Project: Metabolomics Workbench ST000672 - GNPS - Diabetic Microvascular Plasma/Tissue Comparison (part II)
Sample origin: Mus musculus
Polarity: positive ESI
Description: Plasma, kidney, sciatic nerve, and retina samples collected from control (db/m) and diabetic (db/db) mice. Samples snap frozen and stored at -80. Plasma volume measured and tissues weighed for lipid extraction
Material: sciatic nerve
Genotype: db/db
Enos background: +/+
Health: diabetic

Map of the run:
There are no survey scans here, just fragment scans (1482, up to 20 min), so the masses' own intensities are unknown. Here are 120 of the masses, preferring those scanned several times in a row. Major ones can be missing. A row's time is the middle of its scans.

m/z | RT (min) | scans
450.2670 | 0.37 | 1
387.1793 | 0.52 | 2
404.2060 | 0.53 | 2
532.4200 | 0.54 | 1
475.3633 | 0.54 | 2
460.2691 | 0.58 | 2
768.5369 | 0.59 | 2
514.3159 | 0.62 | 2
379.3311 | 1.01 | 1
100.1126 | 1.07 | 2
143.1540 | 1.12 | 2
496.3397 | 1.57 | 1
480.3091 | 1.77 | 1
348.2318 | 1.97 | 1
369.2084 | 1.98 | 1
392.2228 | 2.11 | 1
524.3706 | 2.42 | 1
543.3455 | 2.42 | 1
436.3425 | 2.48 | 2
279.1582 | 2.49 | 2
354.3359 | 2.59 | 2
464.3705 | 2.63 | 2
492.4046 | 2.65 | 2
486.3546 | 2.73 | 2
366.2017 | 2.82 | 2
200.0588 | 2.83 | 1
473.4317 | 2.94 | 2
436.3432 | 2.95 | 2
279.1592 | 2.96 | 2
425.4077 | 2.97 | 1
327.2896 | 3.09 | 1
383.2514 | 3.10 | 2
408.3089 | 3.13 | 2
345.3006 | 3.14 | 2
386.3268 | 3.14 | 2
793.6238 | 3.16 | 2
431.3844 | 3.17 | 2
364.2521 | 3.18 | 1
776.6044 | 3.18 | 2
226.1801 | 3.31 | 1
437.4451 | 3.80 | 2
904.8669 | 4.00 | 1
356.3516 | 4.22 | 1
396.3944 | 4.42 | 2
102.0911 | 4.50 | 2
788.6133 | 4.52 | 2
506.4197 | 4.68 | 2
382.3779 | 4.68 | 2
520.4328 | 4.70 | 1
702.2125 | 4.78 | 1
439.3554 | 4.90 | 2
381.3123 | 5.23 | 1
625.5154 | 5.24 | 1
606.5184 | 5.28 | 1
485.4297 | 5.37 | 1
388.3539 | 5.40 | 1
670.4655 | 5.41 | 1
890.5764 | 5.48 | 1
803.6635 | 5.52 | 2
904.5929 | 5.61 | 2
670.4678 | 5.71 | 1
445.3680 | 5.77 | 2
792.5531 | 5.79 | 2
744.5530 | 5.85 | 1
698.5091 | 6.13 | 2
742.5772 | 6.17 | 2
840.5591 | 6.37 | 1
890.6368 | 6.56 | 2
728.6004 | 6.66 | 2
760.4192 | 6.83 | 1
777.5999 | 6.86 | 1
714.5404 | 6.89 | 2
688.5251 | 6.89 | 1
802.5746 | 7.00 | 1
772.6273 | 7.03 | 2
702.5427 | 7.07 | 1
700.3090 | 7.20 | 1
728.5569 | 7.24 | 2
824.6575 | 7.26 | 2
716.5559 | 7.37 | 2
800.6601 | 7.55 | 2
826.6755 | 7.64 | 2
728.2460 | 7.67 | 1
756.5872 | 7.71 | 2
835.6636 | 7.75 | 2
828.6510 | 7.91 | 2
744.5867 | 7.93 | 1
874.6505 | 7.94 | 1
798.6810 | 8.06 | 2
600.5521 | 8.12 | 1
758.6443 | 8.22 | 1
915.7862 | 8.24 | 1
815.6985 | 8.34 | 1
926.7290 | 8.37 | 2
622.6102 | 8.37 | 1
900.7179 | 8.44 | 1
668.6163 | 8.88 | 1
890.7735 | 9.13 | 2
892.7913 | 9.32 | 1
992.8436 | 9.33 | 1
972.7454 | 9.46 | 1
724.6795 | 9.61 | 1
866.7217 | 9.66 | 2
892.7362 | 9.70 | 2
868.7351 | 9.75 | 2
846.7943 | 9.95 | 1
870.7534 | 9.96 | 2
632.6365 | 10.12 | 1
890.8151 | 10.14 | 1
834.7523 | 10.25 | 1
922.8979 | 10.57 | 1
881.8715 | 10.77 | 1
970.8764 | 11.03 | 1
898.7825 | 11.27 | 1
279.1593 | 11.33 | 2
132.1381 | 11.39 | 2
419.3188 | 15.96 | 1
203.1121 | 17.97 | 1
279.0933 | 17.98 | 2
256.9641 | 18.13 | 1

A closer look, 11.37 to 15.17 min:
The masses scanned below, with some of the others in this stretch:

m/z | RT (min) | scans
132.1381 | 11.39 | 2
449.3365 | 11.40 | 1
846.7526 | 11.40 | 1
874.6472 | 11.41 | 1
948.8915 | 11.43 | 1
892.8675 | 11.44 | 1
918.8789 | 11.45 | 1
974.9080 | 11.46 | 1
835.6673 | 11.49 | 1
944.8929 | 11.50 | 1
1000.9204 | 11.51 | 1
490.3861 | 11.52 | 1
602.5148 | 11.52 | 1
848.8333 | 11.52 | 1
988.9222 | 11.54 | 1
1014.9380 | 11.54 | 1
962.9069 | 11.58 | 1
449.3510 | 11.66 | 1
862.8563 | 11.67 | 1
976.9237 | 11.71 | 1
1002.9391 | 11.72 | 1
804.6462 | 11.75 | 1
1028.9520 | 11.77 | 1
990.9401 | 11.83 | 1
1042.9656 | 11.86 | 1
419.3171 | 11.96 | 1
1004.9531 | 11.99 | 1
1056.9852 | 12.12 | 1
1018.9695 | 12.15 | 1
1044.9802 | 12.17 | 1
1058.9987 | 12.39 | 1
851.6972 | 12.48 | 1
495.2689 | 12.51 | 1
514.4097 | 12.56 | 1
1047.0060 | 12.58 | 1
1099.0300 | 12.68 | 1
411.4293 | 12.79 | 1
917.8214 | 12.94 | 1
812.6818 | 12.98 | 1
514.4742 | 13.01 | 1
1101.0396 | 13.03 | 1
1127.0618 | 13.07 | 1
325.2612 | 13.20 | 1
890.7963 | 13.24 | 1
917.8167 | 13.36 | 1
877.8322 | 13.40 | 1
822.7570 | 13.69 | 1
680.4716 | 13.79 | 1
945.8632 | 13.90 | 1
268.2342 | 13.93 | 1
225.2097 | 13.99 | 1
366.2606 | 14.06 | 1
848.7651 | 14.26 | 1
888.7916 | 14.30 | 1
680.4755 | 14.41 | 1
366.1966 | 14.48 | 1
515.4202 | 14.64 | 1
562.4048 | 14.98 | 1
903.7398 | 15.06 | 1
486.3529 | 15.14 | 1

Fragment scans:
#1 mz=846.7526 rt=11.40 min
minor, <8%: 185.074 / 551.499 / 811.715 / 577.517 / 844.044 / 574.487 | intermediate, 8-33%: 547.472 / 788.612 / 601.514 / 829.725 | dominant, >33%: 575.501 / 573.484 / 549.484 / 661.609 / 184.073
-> Level 3: TG 50:3 | C53H96O6 | [M+NH4]+. Sum composition; the individual chains are not resolved.
Annotated peaks:
- 547.472 C35H63O4+
- 575.501 C37H67O4+
- 661.609 C43H81O4+
- 829.725 C53H97O6+

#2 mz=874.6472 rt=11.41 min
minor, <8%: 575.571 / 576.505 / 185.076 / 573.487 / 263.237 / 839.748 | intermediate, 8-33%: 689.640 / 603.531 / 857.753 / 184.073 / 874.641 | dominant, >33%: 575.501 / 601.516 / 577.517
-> PS 42:1, C48H92NO10P, [M+H]+; phosphatidylserine by its class-specific fragments.
Annotated peaks:
- 575.501 C37H67O4+
- 577.517 C37H69O4+
- 601.516 C39H69O4+
- 603.531 C39H71O4+

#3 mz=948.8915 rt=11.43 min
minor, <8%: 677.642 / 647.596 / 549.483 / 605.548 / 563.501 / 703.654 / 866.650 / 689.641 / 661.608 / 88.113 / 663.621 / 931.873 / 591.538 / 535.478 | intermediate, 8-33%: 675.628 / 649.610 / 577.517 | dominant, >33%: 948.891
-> triacylglycerol; TG 57:1; C60H114O6; [M+NH4]+.
Annotated peaks:
- 563.501 C36H67O4+
- 577.517 C37H69O4+
- 605.548 C39H73O4+
- 647.596 C42H79O4+
- 649.610 C42H81O4+
- 675.628 C44H83O4+
- 677.642 C44H85O4+
- 689.641 C45H85O4+
- 948.891 C60H118NO6+ (precursor)

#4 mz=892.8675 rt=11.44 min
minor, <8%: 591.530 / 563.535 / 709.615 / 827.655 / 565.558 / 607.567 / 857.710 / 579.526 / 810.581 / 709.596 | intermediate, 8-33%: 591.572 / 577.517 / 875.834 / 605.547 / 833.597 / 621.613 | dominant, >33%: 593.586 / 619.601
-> Ion formula probably C57H114NO5+.
Annotated peaks:
- 591.572 C39H75O3+
- 593.586 C39H77O3+
- 619.601 C41H79O3+

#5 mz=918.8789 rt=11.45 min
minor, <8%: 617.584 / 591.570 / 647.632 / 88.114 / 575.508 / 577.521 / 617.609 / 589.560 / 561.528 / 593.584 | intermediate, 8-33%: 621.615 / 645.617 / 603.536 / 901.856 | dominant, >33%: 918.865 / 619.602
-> Ion formula probably C59H116NO5+.
Annotated peaks:
- 591.570 C39H75O3+
- 617.584 C41H77O3+
- 619.602 C41H79O3+
- 621.615 C41H81O3+
- 645.617 C43H81O3+
- 647.632 C43H83O3+
- 901.856 C59H113O5+

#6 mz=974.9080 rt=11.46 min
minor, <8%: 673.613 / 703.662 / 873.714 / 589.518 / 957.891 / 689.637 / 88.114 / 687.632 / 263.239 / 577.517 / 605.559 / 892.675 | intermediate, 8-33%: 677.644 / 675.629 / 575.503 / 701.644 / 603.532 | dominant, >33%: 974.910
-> Lipid: TG 59:2 (C62H116O6, [M+NH4]+). Sum composition; the individual chains are not resolved.
Annotated peaks:
- 263.239 C18H31O+
- 575.503 C37H67O4+
- 589.518 C38H69O4+
- 603.532 C39H71O4+
- 673.613 C44H81O4+
- 675.629 C44H83O4+
- 677.644 C44H85O4+
- 687.632 C45H83O4+
- 701.644 C46H85O4+
- 703.662 C46H87O4+
- 957.891 C62H117O6+
- 974.910 C62H120NO6+ (precursor)

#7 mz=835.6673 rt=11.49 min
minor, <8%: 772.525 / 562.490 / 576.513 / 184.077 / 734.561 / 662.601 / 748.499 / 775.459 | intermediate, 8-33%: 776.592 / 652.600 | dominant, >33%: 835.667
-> Lipid SM 42:2;O2 (C47H93N2O6P, [M+Na]+); chains and positions are not fixed. Confidence 0.93.
Annotated peaks:
- 184.077 C12H10NO+
- 576.513 C33H71NO4P+
- 776.592 C44H84NNaO6P+
- 835.667 C47H93N2NaO6P+ (precursor)

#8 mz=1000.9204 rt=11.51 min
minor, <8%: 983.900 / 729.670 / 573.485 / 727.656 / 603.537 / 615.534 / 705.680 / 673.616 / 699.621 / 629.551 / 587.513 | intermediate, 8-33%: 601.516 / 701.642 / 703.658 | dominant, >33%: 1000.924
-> [M+NH4]+ of TG 61:3, C64H118O6 (rule-based lipid annotation).
Annotated peaks:
- 573.485 C37H65O4+
- 603.537 C39H71O4+
- 701.642 C46H85O4+
- 703.658 C46H87O4+
- 727.656 C48H87O4+
- 983.900 C64H119O6+
- 1000.924 C64H122NO6+ (precursor)

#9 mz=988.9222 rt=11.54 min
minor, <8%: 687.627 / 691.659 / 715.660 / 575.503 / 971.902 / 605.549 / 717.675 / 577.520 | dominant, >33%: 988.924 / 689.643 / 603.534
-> Level 3: TG 60:2 | C63H118O6 | [M+NH4]+. Only the total of carbons and double bonds is known.
Annotated peaks:
- 575.503 C37H67O4+
- 603.534 C39H71O4+
- 687.627 C45H83O4+
- 689.643 C45H85O4+
- 691.659 C45H87O4+
- 715.660 C47H87O4+
- 971.902 C63H119O6+
- 988.924 C63H122NO6+ (precursor)

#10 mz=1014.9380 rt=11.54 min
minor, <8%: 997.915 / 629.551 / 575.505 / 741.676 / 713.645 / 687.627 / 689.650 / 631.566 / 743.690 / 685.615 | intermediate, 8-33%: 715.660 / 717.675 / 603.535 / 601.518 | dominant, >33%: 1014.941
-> [M+NH4]+ of TG 62:3, C65H120O6 (rule-based lipid annotation). Sum composition; the individual chains are not resolved.
Annotated peaks:
- 575.505 C37H67O4+
- 601.518 C39H69O4+
- 603.535 C39H71O4+
- 629.551 C41H73O4+
- 631.566 C41H75O4+
- 687.627 C45H83O4+
- 713.645 C47H85O4+
- 715.660 C47H87O4+
- 717.675 C47H89O4+
- 741.676 C49H89O4+
- 743.690 C49H91O4+
- 997.915 C65H121O6+
- 1014.941 C65H124NO6+ (precursor)

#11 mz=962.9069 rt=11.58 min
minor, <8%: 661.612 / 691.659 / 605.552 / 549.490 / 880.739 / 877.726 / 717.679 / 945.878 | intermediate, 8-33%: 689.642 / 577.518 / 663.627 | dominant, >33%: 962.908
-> triacylglycerol; TG 58:1; C61H116O6; [M+NH4]+.
Annotated peaks:
- 549.490 C35H65O4+
- 577.518 C37H69O4+
- 605.552 C39H73O4+
- 661.612 C43H81O4+
- 663.627 C43H83O4+
- 689.642 C45H85O4+
- 691.659 C45H87O4+
- 717.679 C47H89O4+
- 962.908 C61H120NO6+ (precursor)

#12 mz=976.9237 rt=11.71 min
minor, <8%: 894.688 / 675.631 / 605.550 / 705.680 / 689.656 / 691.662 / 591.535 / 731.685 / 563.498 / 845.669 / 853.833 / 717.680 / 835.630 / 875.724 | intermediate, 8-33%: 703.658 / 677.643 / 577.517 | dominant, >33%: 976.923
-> Level 3: TG 59:1 | C62H118O6 | [M+NH4]+.
Annotated peaks:
- 577.517 C37H69O4+
- 591.535 C38H71O4+
- 605.550 C39H73O4+
- 675.631 C44H83O4+
- 677.643 C44H85O4+
- 691.662 C45H87O4+
- 703.658 C46H87O4+
- 705.680 C46H89O4+
- 976.923 C62H122NO6+ (precursor)

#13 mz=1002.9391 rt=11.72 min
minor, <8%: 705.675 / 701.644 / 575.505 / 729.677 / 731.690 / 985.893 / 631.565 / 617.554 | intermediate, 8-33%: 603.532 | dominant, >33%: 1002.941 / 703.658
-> triacylglycerol; TG 61:2; C64H120O6; [M+NH4]+.
Annotated peaks:
- 575.505 C37H67O4+
- 603.532 C39H71O4+
- 701.644 C46H85O4+
- 703.658 C46H87O4+
- 705.675 C46H89O4+
- 729.677 C48H89O4+
- 731.690 C48H91O4+
- 1002.941 C64H124NO6+ (precursor)

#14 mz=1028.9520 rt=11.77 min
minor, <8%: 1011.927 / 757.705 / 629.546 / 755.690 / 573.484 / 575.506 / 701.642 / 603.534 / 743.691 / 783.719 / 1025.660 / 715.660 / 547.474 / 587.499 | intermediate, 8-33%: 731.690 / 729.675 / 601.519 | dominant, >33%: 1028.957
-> C66H126NO6+; most likely C66H122O6 as [M+NH4]+. No structure assigned. Confidence 0.99. Likely class: Glycerolipids.
Annotated peaks:
- 575.506 C37H67O4+
- 601.519 C39H69O4+
- 603.534 C39H71O4+
- 701.642 C46H85O4+
- 729.675 C48H89O4+
- 731.690 C48H91O4+
- 755.690 C50H91O4+
- 757.705 C50H93O4+
- 1011.927 C66H123O6+
- 1028.957 C66H126NO6+ (precursor)

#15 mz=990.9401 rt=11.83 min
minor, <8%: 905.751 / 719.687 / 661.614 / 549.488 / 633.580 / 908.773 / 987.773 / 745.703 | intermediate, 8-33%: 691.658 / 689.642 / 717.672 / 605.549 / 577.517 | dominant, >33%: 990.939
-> Lipid: TG 60:1 (C63H120O6, [M+NH4]+).
Annotated peaks:
- 577.517 C37H69O4+
- 605.549 C39H73O4+
- 689.642 C45H85O4+
- 691.658 C45H87O4+
- 717.672 C47H89O4+
- 990.939 C63H124NO6+ (precursor)

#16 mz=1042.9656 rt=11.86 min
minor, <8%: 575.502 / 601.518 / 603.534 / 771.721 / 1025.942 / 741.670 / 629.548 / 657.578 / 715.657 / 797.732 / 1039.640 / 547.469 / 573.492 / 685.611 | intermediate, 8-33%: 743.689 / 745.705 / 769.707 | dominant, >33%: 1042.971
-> Ion formula probably C67H128NO6+.
Annotated peaks:
- 575.502 C37H67O4+
- 601.518 C39H69O4+
- 603.534 C39H71O4+
- 629.548 C41H73O4+
- 657.578 C43H77O4+
- 685.611 C45H81O4+
- 715.657 C47H87O4+
- 743.689 C49H91O4+
- 745.705 C49H93O4+
- 769.707 C51H93O4+
- 771.721 C51H95O4+
- 1025.942 C67H125O6+
- 1042.971 C67H128NO6+ (precursor)

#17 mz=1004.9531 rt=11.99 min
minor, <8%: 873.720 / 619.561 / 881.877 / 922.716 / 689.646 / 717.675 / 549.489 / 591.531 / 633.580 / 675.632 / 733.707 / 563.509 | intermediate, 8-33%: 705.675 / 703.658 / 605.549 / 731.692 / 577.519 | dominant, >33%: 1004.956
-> Level 3: TG 61:1 | C64H122O6 | [M+NH4]+.
Annotated peaks:
- 577.519 C37H69O4+
- 605.549 C39H73O4+
- 633.580 C41H77O4+
- 675.632 C44H83O4+
- 689.646 C45H85O4+
- 703.658 C46H87O4+
- 705.675 C46H89O4+
- 717.675 C47H89O4+
- 731.692 C48H91O4+
- 733.707 C48H93O4+
- 1004.956 C64H126NO6+ (precursor)

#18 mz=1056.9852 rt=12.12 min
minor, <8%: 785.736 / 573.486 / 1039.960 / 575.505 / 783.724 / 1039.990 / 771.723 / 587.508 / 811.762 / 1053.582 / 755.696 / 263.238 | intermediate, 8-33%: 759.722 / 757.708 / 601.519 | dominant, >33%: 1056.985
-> Ion formula probably C68H130NO6+.
Annotated peaks:
- 587.508 C38H67O4+
- 601.519 C39H69O4+
- 757.708 C50H93O4+
- 759.722 C50H95O4+
- 771.723 C51H95O4+
- 783.724 C52H95O4+
- 785.736 C52H97O4+
- 1039.960 C68H127O6+
- 1056.985 C68H130NO6+ (precursor)

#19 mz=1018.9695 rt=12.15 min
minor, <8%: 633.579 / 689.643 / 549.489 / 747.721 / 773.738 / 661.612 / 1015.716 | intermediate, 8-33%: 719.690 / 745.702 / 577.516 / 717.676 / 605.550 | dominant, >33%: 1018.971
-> Level 3: TG 62:1 | C65H124O6 | [M+NH4]+.
Annotated peaks:
- 577.516 C37H69O4+
- 605.550 C39H73O4+
- 633.579 C41H77O4+
- 661.612 C43H81O4+
- 689.643 C45H85O4+
- 717.676 C47H89O4+
- 719.690 C47H91O4+
- 747.721 C49H95O4+
- 773.738 C51H97O4+
- 1018.971 C65H128NO6+ (precursor)

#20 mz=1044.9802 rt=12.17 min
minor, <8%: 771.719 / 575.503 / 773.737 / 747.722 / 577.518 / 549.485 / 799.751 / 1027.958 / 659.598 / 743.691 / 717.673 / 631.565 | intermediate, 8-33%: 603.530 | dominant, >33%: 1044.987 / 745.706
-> Ion formula probably C67H130NO6+.
Annotated peaks:
- 575.503 C37H67O4+
- 577.518 C37H69O4+
- 745.706 C49H93O4+
- 747.722 C49H95O4+
- 771.719 C51H95O4+
- 773.737 C51H97O4+
- 1044.987 C67H130NO6+ (precursor)

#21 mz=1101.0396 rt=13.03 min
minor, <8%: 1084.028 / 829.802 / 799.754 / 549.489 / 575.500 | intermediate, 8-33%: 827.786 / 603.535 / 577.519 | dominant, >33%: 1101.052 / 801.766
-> Ion formula probably C71H138NO6+.
Annotated peaks:
- 801.766 C53H101O4+
- 827.786 C55H103O4+
- 1101.052 C71H138NO6+ (precursor)

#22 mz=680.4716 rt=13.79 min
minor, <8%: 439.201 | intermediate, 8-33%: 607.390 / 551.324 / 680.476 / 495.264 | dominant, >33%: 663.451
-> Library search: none. Candidate ion formulas, none certain: C35H70NO9S+, score 0.15. Precursor loses NH3 to 663.451.

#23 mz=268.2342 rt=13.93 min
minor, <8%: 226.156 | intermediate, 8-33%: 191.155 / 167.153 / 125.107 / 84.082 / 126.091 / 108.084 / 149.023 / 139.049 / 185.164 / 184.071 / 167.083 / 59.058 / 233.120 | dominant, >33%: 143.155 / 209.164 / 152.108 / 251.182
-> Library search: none. No confident formula.

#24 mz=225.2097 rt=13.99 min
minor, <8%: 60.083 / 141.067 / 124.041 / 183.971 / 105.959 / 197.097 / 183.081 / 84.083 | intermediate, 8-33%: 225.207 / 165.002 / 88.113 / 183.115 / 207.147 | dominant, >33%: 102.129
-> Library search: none. No confident formula. Low-mass fragments fit 102.129 C6H16N+, 88.113 C5H14N+.

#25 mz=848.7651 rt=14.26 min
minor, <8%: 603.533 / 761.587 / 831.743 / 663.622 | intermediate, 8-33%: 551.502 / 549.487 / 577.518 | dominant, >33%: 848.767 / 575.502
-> triacylglycerol; TG 50:2; C53H98O6; [M+NH4]+.
Annotated peaks:
- 549.487 C35H65O4+
- 551.502 C35H67O4+
- 575.502 C37H67O4+
- 577.518 C37H69O4+
- 603.533 C39H71O4+
- 848.767 C53H102NO6+ (precursor)

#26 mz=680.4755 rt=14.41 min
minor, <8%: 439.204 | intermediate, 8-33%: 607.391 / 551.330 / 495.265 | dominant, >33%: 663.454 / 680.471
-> [M+NH4]+ of C42H63O4P; probably Tris(2,4-di-tert-butylphenyl)phosphate, CC(C)(C)c1ccc(OP(=O)(Oc2ccc(C(C)(C)C)cc2C(C)(C)C)Oc2ccc(C(C)(C)C)cc2C(C)(C)C)c(C(C)(C)C)c1 or a near isomer. Confidence 0.78.
Annotated peaks:
- 439.204 C26H32O4P+
- 495.265 C30H40O4P+
- 551.330 C34H48O4P+
- 607.391 C38H56O4P+
- 663.454 C42H64O4P+
Ranked candidates for C42H63O4P [M+NH4]+:
- Tris(2,4-di-tert-butylphenyl)phosphate, CC(C)(C)c1ccc(OP(=O)(Oc2ccc(C(C)(C)C)cc2C(C)(C)C)Oc2ccc(C(C)(C)C)cc2C(C)(C)C)c(C(C)(C)C)c1, p=0.36
- tris(3,5-ditert-butylphenyl) phosphate, CC(C)(C)c1cc(OP(=O)(Oc2cc(C(C)(C)C)cc(C(C)(C)C)c2)Oc2cc(C(C)(C)C)cc(C(C)(C)C)c2)cc(C(C)(C)C)c1, p=0.04
- something else, p=0.60

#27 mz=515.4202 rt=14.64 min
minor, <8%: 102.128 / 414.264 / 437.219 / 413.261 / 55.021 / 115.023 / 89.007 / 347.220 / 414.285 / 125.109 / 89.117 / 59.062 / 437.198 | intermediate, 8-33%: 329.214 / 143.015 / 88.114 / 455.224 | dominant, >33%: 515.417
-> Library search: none. No confident formula. Low-mass fragments fit 125.109 C7H13N2+, 102.128 C6H16N+.

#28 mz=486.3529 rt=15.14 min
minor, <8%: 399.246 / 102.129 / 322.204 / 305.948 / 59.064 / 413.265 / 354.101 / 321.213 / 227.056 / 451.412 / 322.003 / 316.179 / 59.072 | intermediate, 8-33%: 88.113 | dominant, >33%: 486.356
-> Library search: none. No confident formula. Low-mass fragments fit 102.129 C6H16N+, 88.113 C5H14N+.

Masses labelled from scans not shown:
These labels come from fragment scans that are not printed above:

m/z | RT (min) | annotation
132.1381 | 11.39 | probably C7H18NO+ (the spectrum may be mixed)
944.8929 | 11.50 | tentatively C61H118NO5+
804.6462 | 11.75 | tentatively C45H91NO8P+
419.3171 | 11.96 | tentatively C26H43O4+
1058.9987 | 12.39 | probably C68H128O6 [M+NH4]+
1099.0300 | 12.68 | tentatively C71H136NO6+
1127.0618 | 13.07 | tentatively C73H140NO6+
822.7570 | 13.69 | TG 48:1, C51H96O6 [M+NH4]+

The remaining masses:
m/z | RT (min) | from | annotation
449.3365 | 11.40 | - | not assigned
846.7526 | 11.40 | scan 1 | TG 50:3, C53H96O6 [M+NH4]+
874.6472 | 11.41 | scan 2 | PS 42:1, C48H92NO10P [M+H]+
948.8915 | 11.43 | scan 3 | TG 57:1, C60H114O6 [M+NH4]+
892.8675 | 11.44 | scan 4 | tentatively C57H114NO5+
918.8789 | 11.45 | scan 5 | tentatively C59H116NO5+
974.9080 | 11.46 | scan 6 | TG 59:2, C62H116O6 [M+NH4]+
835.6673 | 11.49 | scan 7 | SM 42:2;O2, C47H93N2O6P [M+Na]+
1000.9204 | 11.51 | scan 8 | TG 61:3, C64H118O6 [M+NH4]+
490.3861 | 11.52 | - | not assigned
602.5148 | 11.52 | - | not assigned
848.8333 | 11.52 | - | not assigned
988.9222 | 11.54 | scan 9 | TG 60:2, C63H118O6 [M+NH4]+
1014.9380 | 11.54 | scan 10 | TG 62:3, C65H120O6 [M+NH4]+
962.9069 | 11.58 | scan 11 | TG 58:1, C61H116O6 [M+NH4]+
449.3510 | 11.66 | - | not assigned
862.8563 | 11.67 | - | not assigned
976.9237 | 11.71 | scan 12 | TG 59:1, C62H118O6 [M+NH4]+
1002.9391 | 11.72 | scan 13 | TG 61:2, C64H120O6 [M+NH4]+
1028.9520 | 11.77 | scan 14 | probably C66H122O6 [M+NH4]+
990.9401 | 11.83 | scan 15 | TG 60:1, C63H120O6 [M+NH4]+
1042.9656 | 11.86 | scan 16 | tentatively C67H128NO6+
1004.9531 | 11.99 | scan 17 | TG 61:1, C64H122O6 [M+NH4]+
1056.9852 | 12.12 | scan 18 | tentatively C68H130NO6+
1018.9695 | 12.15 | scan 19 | TG 62:1, C65H124O6 [M+NH4]+
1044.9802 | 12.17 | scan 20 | tentatively C67H130NO6+
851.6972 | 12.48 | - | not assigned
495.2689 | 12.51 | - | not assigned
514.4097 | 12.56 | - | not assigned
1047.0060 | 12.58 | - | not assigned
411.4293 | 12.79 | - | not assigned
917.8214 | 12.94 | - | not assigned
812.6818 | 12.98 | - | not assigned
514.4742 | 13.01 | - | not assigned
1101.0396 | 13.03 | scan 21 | tentatively C71H138NO6+
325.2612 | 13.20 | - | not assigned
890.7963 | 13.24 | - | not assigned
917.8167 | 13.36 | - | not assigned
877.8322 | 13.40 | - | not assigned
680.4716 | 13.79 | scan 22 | not assigned
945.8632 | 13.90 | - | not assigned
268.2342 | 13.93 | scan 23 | not assigned
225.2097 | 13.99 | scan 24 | not assigned
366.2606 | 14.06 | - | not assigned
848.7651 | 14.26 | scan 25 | TG 50:2, C53H98O6 [M+NH4]+
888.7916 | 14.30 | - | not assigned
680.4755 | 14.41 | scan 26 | likely Tris(2,4-di-tert-butylphenyl)phosphate or an isomer, C42H63O4P [M+NH4]+, usually a lab contaminant
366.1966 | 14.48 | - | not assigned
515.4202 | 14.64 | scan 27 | not assigned
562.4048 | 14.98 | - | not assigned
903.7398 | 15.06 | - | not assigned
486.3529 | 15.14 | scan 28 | not assigned